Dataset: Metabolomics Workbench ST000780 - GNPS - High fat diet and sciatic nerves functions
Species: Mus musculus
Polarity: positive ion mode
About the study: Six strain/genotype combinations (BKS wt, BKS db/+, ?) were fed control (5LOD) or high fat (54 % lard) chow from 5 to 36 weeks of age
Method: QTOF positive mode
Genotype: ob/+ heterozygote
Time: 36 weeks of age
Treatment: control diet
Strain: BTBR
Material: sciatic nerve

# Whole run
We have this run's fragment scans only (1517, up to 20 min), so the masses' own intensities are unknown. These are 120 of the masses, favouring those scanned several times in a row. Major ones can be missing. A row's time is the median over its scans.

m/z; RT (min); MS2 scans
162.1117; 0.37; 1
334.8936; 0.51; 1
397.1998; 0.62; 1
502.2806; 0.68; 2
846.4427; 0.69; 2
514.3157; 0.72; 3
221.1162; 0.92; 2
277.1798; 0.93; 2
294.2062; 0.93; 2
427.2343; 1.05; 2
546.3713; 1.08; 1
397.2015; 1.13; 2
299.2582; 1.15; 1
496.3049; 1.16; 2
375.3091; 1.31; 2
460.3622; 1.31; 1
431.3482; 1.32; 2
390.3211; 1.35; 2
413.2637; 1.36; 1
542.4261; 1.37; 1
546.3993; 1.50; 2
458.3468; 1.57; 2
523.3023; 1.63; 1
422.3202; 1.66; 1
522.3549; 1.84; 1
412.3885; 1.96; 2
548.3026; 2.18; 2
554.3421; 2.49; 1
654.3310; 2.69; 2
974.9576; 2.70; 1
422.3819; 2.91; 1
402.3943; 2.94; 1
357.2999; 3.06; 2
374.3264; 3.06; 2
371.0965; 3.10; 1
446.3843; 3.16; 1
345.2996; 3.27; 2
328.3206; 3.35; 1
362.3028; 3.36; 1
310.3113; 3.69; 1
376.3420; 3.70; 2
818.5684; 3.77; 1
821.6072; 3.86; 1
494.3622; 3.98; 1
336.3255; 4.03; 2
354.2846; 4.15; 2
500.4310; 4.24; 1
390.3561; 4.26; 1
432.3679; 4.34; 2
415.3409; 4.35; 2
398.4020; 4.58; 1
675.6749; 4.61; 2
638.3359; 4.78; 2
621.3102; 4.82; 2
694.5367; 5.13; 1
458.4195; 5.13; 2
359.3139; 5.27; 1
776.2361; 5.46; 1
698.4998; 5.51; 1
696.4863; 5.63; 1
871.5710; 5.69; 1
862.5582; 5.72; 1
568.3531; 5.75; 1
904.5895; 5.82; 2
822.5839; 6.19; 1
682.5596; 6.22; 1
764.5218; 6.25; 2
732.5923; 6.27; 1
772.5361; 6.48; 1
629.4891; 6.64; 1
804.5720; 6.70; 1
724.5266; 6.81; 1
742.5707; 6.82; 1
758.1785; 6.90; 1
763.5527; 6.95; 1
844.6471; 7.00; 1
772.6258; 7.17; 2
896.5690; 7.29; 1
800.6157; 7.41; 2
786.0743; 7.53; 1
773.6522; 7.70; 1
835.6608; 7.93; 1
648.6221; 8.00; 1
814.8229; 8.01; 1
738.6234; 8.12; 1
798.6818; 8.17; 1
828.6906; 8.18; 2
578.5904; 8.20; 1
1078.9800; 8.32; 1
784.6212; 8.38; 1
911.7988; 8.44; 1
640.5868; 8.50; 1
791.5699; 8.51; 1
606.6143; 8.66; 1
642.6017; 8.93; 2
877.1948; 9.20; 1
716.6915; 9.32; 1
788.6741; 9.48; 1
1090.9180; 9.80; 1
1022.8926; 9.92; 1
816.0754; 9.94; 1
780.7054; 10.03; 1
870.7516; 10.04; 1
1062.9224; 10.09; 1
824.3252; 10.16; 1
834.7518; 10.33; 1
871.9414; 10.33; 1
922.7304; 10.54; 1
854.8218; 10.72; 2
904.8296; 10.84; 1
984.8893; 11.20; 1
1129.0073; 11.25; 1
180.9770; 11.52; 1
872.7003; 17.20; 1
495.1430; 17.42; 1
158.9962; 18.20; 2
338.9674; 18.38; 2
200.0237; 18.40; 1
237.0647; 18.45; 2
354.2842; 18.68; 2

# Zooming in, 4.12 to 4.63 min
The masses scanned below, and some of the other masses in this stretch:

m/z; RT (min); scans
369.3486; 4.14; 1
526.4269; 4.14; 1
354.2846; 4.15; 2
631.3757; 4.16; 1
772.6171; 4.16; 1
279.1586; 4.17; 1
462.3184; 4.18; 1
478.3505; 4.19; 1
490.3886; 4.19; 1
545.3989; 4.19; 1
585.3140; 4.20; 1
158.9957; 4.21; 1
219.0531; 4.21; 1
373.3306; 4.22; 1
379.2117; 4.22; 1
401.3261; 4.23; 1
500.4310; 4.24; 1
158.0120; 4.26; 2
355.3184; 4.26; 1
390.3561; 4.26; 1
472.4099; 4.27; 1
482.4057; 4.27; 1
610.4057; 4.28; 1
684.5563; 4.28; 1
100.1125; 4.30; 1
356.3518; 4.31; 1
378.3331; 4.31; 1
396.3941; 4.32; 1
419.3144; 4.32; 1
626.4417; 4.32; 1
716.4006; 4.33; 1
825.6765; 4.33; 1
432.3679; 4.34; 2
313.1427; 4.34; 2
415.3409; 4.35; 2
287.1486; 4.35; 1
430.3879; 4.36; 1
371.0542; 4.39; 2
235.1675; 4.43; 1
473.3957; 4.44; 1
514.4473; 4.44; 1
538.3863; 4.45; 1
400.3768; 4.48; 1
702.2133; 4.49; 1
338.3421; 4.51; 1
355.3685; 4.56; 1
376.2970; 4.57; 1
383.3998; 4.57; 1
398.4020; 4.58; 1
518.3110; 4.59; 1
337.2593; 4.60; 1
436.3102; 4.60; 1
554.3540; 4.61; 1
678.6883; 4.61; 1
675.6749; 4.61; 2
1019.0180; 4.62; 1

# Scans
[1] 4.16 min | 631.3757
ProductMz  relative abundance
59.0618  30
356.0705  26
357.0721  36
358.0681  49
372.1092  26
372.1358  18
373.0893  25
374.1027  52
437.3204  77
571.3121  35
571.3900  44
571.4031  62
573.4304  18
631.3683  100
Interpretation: By mass alone: 59.0618 C2H7N2+. No formula scored well. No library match.

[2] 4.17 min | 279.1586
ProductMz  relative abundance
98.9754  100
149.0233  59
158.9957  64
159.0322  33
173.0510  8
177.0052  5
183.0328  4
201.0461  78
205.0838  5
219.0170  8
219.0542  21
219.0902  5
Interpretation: Probably not a sample metabolite as such: calcium adduct ion, CaC10H27N2O4+.

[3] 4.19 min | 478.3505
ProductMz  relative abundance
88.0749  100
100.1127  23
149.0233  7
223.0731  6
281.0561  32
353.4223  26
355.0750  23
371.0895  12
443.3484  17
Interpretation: By mass alone: 100.1127 C6H14N+, 88.0749 C4H10NO+. No formula scored well. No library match.

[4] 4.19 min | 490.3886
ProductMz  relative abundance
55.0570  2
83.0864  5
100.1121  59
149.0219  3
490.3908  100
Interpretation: Likely formula C30H51NO4 ([M+H]+, ion C30H52NO4+).
Annotated peaks:
- 83.0864 = C6H11+
- 100.1121 = C6H14N+
- 490.3908 = precursor

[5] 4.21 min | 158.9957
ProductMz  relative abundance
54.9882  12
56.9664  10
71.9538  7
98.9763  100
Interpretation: Reads as inorganic or metal-containing ion.

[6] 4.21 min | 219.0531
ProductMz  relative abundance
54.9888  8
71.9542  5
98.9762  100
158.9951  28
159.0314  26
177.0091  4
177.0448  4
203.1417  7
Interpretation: Reads as metal adduct ion.

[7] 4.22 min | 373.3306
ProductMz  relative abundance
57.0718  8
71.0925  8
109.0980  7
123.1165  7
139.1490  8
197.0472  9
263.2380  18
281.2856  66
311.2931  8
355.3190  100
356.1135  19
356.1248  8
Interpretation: Candidate ion formulas, none certain: C22H45O4+, score 0.91. If right, neutral C22H44O4, [M+H]+. Assuming C22H45O4+: assigned ions: 355.3190 C22H43O3+, 311.2931 C20H39O2+, 281.2856 C19H37O+, 139.1490 C10H19+, 123.1165 C9H15+. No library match.

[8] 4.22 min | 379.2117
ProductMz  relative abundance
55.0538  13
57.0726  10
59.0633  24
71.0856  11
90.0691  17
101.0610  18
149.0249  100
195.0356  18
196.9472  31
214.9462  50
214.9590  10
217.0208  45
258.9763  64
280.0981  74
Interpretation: By mass alone: 101.0610 C5H9O2+, 71.0856 C5H11+, 55.0538 C4H7+. No formula scored well. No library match.

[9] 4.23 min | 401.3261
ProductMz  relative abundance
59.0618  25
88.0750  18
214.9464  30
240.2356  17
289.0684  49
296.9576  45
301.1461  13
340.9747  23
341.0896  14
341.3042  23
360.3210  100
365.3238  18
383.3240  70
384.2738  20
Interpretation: Best ion formula, uncertain: C23H45O5+. This scan alone may not settle the call.

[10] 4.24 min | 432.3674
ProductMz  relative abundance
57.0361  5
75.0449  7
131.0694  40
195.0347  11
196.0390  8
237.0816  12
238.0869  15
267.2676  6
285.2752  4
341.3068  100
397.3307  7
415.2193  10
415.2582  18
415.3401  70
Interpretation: Best ion formula, uncertain: C24H50NO5+.
Annotated peaks:
- 75.0449 = C3H7O2+
- 131.0694 = C6H11O3+
- 267.2676 = C18H35O+
- 341.3068 = C21H41O3+
- 397.3307 = C24H45O4+
- 415.3401 = C24H47O5+

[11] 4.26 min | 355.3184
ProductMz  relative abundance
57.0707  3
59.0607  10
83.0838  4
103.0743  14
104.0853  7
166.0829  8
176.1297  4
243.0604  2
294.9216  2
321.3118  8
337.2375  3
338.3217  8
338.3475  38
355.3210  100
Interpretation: By mass alone: 59.0607 C2H7N2+, 57.0707 C4H9+. No formula scored well. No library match.

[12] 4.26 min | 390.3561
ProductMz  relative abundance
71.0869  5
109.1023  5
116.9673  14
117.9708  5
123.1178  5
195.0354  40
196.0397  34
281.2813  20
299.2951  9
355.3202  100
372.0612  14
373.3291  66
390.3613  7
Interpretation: Likely formula C22H44O4 ([M+NH4]+, ion C22H48NO4+). Likely class: Glycerolipids.
Annotated peaks:
- 71.0869 = C5H11+
- 109.1023 = C8H13+
- 123.1178 = C9H15+
- 299.2951 = C19H39O2+
- 355.3202 = C22H43O3+
- 373.3291 = C22H45O4+
- 390.3613 = precursor

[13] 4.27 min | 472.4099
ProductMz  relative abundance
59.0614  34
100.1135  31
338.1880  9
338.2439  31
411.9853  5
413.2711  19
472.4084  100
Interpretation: By mass alone: 100.1135 C6H14N+, 59.0614 C2H7N2+. No formula scored well. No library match.

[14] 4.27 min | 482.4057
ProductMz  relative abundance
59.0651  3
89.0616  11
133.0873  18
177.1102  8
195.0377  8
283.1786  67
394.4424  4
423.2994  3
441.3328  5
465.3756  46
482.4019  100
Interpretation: The ion is C25H56NO7+. This scan alone may not settle the call.

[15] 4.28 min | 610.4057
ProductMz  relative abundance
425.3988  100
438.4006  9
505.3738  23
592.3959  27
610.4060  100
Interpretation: Probably LPS 24:0, C30H60NO9P, as [M+H]+.
Annotated peaks:
- 425.3988 = C27H53O3+
- 592.3959 = C30H59NO8P+
- 610.4060 = precursor

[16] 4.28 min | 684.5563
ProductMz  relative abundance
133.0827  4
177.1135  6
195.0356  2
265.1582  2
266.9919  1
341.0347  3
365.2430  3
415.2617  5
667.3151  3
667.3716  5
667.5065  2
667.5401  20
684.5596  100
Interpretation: Likely formula C36H74O10 ([M+NH4]+, ion C36H78NO10+). This scan alone may not settle the call.
Annotated peaks:
- 265.1582 = C19H21O+
- 667.5401 = C36H75O10+
- 684.5596 = precursor
Ranked candidates for C36H74O10 [M+NH4]+:
- CCCCCCCCCCCCCCCCCCOCCOCCOCCOCCOCCOCCOCCOCCOCCO, p=39%
- other, p=61%

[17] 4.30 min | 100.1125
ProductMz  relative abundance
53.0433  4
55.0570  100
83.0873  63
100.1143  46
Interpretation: The ion is C6H14N+.

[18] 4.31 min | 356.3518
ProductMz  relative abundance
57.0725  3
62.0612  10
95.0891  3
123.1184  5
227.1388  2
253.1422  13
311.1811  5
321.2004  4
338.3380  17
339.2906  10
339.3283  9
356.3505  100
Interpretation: Lipid: NAE 20:0 (C22H45NO2, [M+H]+). The spectrum gives chain length, not branching or attachment site.
Annotated peaks:
- 62.0612 = C2H8NO+
- 123.1184 = C9H15+
- 339.3283 = C22H43O2+
- 356.3505 = precursor

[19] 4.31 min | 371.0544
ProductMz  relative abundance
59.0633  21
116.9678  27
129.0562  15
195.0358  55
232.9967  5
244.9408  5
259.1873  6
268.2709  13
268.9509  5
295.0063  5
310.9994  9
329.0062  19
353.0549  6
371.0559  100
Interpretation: Reads as metal adduct ion. This scan alone may not settle the call.

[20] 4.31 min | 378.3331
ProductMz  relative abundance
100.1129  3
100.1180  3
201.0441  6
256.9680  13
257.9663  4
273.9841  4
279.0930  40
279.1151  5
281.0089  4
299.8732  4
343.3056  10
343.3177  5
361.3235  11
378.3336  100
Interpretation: Appears at about the same time as scan 18, and the two masses fit one molecule, C22H45NO2, as [M+H]+ there and [M+Na]+ here. So this ion is probably C22H45NNaO2+.

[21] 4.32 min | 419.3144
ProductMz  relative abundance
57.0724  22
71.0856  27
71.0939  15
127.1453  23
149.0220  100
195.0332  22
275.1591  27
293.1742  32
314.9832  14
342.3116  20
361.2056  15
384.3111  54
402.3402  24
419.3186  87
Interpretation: Likely formula C26H42O4 ([M+H]+, ion C26H43O4+).

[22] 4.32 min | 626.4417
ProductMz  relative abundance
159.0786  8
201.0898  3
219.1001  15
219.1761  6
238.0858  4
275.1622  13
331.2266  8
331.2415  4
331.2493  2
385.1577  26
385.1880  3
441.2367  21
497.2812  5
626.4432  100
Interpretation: Best ion formula, uncertain: C38H60NO6+. This scan alone may not settle the call.

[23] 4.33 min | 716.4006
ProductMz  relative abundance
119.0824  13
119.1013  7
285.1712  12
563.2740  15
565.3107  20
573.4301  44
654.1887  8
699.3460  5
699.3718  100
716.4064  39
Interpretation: Candidate ion formulas, none certain: C43H55N3NaO5+, score 0.14. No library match.

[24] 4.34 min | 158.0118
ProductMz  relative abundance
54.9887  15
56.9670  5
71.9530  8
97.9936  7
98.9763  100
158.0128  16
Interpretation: Reads as inorganic or metal-containing ion.

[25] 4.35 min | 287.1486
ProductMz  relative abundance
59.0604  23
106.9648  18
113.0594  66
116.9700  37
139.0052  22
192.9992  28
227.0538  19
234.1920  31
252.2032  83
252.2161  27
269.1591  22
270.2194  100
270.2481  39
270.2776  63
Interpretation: Best ion formula, uncertain: C14H23O6+. This ion alone may not settle the call.

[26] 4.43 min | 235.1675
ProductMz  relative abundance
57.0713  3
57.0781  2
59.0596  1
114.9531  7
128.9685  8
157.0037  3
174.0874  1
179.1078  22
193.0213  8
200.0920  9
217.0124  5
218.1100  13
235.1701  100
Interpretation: By mass alone: 59.0596 C2H7N2+, 57.0713 C4H9+. No formula scored well. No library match.

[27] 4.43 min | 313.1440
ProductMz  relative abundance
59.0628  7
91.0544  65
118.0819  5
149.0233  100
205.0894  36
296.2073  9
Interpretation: [M+H]+ of C19H20O4; a weak lead is Benzyl butyl phthalate, CCCCOC(=O)c1ccccc1C(=O)OCc1ccccc1 or something close to it. This scan alone may not settle the call.
Annotated peaks:
- 91.0544 = C7H7+
- 149.0233 = C8H5O3+

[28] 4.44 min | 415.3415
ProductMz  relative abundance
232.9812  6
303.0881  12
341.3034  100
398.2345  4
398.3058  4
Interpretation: Best ion formula, uncertain: C24H47O5+. This scan alone may not settle the call.
Annotated peaks:
- 341.3034 = C21H41O3+
Ranked candidates for C24H48O6 [M+H-H2O]+:
- 3-(2,3-Dihydroxypropoxy)-2-hydroxypropyl stearate, CCCCCCCCCCCCCCCCCC(=O)OCC(O)COCC(O)CO, p=14%
- CC(C)CCCCCCCCCCCCCCC(=O)OCC(O)COCC(O)CO, p=3%
- other, p=83%

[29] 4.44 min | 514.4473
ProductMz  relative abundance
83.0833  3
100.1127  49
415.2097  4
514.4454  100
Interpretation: Best ion formula, uncertain: C30H60NO5+.
Annotated peaks:
- 100.1127 = C6H14N+
- 514.4454 = precursor

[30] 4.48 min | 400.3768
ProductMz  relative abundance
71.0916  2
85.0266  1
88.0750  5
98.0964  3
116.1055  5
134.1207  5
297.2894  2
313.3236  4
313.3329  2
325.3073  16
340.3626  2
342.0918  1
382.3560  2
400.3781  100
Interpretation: Best ion formula, uncertain: C24H50NO3+.

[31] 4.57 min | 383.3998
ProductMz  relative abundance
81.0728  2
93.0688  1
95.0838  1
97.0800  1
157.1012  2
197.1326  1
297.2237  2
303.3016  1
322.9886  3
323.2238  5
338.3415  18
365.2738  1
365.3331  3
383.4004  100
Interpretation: Best ion formula, uncertain: C24H51N2O+. This scan alone may not settle the call.
Annotated peaks:
- 93.0688 = C7H9+
- 338.3415 = C22H44NO+
- 383.4004 = precursor

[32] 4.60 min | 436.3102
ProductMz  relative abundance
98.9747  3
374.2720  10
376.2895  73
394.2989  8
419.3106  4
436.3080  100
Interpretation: Precursor loses C2H2O to 394.2989, C2H4O2 to 376.2895. Candidate ion formulas, none certain: C22H46NO5S+, score 0.10. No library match.

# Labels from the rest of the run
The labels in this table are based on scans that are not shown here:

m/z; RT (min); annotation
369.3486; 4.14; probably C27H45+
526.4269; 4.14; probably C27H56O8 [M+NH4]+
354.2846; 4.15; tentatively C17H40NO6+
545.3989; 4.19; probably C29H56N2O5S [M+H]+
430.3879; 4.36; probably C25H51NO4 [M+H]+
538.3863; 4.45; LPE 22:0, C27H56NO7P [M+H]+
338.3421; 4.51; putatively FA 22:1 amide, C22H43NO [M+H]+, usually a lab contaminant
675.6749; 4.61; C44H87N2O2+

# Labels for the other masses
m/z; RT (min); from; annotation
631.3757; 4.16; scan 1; not assigned
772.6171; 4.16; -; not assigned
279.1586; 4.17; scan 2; probably a calcium adduct ion
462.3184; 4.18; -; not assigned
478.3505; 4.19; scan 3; not assigned
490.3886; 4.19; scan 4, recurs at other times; probably C30H51NO4 [M+H]+ (perhaps background, or a peak's tail)
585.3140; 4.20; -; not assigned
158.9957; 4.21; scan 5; probably an inorganic or metal-containing ion
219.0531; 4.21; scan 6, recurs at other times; probably a metal adduct ion (perhaps background, or a peak's tail)
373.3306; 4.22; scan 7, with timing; probably [M+H]+ of the molecule that gives 390.3561 (C22H44O4)
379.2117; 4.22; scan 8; not assigned
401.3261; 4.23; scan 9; tentatively C23H45O5+
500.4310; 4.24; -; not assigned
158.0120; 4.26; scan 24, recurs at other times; probably an inorganic or metal-containing ion (perhaps background, or a peak's tail)
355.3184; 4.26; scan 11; not assigned
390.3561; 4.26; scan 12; probably C22H44O4 [M+NH4]+
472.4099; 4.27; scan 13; not assigned
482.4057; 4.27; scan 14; probably C25H56NO7+
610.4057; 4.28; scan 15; likely LPS 24:0, C30H60NO9P [M+H]+
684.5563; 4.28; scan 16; probably C36H74O10 [M+NH4]+
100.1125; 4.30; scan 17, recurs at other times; probably C6H14N+ (perhaps background, or a peak's tail)
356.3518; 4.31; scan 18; NAE 20:0, C22H45NO2 [M+H]+
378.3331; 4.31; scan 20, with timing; probably [M+Na]+ of the molecule that gives 356.3518 (NAE 20:0)
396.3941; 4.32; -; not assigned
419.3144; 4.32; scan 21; probably C26H42O4 [M+H]+
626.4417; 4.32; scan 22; tentatively C38H60NO6+
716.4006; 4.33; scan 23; not assigned
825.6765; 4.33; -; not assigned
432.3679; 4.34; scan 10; tentatively C24H50NO5+
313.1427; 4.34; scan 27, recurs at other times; tentatively Benzyl butyl phthalate or an isomer, C19H20O4 [M+H]+, usually a lab contaminant (perhaps background, or a peak's tail)
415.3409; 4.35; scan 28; tentatively C24H47O5+
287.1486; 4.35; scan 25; tentatively C14H23O6+
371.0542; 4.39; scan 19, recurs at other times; probably a metal adduct ion (perhaps background, or a peak's tail)
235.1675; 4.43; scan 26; not assigned
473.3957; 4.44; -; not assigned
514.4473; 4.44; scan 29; tentatively C30H60NO5+
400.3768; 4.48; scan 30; tentatively C24H50NO3+
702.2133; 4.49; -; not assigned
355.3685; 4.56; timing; probably [M+NH4]+ of the molecule that gives 338.3421 (putatively FA 22:1 amide), usually a lab contaminant
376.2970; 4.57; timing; probably [M+K]+ of the molecule that gives 338.3421 (putatively FA 22:1 amide), usually a lab contaminant
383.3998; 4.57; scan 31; tentatively C24H51N2O+
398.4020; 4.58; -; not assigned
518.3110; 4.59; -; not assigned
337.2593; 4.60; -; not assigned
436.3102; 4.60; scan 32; not assigned
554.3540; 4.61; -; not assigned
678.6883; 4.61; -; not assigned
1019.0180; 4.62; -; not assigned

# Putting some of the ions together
- At 4.26 min, 2 masses probably come from one molecule, C22H44O4: 390.3561 [M+NH4]+ and 373.3306 [M+H]+.
- At 4.31 min, 2 masses probably come from one molecule, NAE 20:0 (C22H45NO2): 356.3518 [M+H]+ and 378.3331 [M+Na]+.
- At 4.51 min, 3 masses probably come from one molecule, putatively FA 22:1 amide (C22H43NO), usually a lab contaminant: 338.3421 [M+H]+, 355.3685 [M+NH4]+ and 376.2970 [M+K]+.